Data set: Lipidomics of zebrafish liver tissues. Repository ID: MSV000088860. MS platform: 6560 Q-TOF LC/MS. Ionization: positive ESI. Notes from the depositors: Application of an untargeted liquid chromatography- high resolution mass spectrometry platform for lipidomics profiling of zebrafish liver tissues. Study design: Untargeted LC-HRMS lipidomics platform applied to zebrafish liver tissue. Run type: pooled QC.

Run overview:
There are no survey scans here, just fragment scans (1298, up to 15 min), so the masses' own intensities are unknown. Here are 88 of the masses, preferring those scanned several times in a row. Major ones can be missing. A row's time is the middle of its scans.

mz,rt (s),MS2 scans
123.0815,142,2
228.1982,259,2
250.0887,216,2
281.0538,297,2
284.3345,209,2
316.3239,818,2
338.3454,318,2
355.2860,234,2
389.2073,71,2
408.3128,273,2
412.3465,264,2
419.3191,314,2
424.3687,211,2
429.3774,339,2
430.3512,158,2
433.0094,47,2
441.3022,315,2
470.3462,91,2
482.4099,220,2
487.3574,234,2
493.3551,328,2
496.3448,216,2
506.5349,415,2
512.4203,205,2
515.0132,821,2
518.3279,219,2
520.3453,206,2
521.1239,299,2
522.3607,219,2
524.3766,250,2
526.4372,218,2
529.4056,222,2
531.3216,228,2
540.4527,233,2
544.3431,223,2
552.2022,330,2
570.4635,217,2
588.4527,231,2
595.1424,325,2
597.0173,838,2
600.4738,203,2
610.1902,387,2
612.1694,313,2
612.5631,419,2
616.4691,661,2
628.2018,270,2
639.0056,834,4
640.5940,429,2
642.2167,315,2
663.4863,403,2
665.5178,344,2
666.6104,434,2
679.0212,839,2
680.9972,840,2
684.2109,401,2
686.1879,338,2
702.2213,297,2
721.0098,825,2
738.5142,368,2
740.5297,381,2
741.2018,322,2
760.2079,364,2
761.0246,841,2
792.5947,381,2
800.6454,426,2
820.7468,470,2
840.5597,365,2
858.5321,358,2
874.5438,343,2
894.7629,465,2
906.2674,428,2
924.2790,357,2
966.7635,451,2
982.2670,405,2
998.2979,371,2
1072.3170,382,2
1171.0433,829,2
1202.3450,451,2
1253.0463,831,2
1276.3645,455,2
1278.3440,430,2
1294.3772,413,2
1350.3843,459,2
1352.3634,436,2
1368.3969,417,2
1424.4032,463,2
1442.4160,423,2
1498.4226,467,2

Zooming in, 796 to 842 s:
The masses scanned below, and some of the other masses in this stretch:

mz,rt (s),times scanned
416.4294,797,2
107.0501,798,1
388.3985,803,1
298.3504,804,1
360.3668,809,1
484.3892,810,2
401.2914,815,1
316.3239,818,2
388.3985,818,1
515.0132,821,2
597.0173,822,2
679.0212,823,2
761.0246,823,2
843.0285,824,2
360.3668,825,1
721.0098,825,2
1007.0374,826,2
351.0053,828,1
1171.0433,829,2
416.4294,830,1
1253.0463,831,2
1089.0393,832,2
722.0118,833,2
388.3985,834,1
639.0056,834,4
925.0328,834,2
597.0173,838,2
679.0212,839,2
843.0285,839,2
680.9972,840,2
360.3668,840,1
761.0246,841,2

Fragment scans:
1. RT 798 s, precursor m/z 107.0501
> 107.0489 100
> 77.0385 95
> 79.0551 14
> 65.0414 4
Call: Composition C7H7O+; not identified further. Possibly formed in the source.
Peaks:
- 107.0489 C7H7O+ precursor
- 79.0551 C6H7+ (loss of CO)
- 77.0385 C6H5+ (loss of CH2O)

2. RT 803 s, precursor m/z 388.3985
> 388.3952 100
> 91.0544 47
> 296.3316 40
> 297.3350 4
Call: N-Benzyldimethylstearyl ammonium, CCCCCCCCCCCCCCCCCC[N+](C)(C)Cc1ccccc1 or a close isomer (C27H50N, [M]+).
Peaks:
- 388.3952 C27H50N+ precursor
- 296.3316 C20H42N+ (loss of C7H8)
- 91.0544 C7H7+

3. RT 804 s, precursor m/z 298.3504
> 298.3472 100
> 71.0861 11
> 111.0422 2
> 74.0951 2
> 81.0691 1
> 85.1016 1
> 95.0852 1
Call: Ion formula probably C20H44N+.
Peaks:
- 298.3472 C20H44N+ precursor
- 85.1016 C6H13+
- 71.0861 C5H11+

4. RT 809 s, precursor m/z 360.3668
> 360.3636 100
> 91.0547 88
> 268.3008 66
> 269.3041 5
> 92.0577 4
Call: Cetalkonium, CCCCCCCCCCCCCCCC[N+](C)(C)Cc1ccccc1 or a close isomer (C25H46N, [M]+). Class: Benzene and substituted derivatives.
Peaks:
- 360.3636 C25H46N+ precursor
- 268.3008 C18H38N+ (loss of C7H8)
- 91.0547 C7H7+

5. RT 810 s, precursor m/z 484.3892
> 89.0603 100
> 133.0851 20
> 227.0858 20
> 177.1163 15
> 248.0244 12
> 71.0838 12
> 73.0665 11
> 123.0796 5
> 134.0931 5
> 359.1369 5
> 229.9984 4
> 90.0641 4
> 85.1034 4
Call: Likely formula C24H50O8 ([M+NH4]+, ion C24H54NO8+). Class: Organooxygen compounds.
Peaks:
- 133.0851 C6H13O3+
- 123.0796 C8H11O+
- 89.0603 C4H9O2+

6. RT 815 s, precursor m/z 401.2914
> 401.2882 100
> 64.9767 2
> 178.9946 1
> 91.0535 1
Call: Ion formula probably C20H42NaO6+. This ion alone may not settle the call.

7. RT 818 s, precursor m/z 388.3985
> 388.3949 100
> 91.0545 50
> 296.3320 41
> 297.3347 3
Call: N-Benzyldimethylstearyl ammonium, CCCCCCCCCCCCCCCCCC[N+](C)(C)Cc1ccccc1 or a close isomer (C27H50N, [M]+). Class: Benzene and substituted derivatives.
Peaks:
- 388.3949 C27H50N+ precursor
- 296.3320 C20H42N+ (loss of C7H8)
- 91.0545 C7H7+

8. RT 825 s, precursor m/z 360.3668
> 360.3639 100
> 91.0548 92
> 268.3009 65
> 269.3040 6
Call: Cetalkonium, CCCCCCCCCCCCCCCC[N+](C)(C)Cc1ccccc1 or a close isomer (C25H46N, [M]+).
Peaks:
- 360.3639 C25H46N+ precursor
- 268.3009 C18H38N+ (loss of C7H8)
- 91.0548 C7H7+

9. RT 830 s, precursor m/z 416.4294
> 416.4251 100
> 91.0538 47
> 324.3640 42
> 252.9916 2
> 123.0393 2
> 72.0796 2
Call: Composition C29H54N+; not identified further.
Peaks:
- 416.4251 C29H54N+ precursor
- 324.3640 C22H46N+ (loss of C7H8)
- 91.0538 C7H7+

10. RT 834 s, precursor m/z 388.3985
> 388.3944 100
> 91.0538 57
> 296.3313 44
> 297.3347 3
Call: N-Benzyldimethylstearyl ammonium, CCCCCCCCCCCCCCCCCC[N+](C)(C)Cc1ccccc1 or a close isomer (C27H50N, [M]+). Class: Benzene and substituted derivatives.
Peaks:
- 388.3944 C27H50N+ precursor
- 296.3313 C20H42N+ (loss of C7H8)
- 91.0538 C7H7+

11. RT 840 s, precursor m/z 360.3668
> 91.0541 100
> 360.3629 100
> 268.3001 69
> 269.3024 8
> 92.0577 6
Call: Cetalkonium, CCCCCCCCCCCCCCCC[N+](C)(C)Cc1ccccc1 or a close isomer (C25H46N, [M]+). Class: Benzene and substituted derivatives.
Peaks:
- 360.3629 C25H46N+ precursor
- 268.3001 C18H38N+ (loss of C7H8)
- 91.0541 C7H7+

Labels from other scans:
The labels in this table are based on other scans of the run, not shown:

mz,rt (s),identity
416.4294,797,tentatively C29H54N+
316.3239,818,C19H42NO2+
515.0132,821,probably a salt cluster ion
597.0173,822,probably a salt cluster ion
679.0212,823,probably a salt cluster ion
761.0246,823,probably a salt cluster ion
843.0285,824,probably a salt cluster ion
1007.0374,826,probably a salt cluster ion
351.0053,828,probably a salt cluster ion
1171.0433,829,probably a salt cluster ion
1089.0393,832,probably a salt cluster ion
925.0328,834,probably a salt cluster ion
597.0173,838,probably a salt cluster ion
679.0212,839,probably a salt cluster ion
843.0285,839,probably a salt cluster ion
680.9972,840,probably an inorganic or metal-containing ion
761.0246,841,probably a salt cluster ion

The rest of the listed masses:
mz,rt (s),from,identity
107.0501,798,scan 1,C7H7O+
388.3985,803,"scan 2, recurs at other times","N-Benzyldimethylstearyl ammonium or an isomer, C27H50N [M]+, usually a lab contaminant (perhaps background, or a peak's tail)"
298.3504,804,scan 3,tentatively C20H44N+
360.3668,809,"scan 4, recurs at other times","Cetalkonium or an isomer, C25H46N [M]+, usually a lab contaminant (perhaps background, or a peak's tail)"
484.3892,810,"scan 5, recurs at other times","probably C24H50O8 [M+NH4]+ (perhaps background, or a peak's tail)"
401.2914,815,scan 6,tentatively C20H42NaO6+
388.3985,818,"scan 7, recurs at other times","N-Benzyldimethylstearyl ammonium or an isomer, C27H50N [M]+, usually a lab contaminant (perhaps background, or a peak's tail)"
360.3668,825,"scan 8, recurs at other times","Cetalkonium or an isomer, C25H46N [M]+, usually a lab contaminant (perhaps background, or a peak's tail)"
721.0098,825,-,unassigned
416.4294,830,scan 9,C29H54N+
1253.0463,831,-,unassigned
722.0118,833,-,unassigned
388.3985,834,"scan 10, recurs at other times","N-Benzyldimethylstearyl ammonium or an isomer, C27H50N [M]+, usually a lab contaminant (perhaps background, or a peak's tail)"
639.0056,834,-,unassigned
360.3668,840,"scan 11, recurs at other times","Cetalkonium or an isomer, C25H46N [M]+, usually a lab contaminant (perhaps background, or a peak's tail)"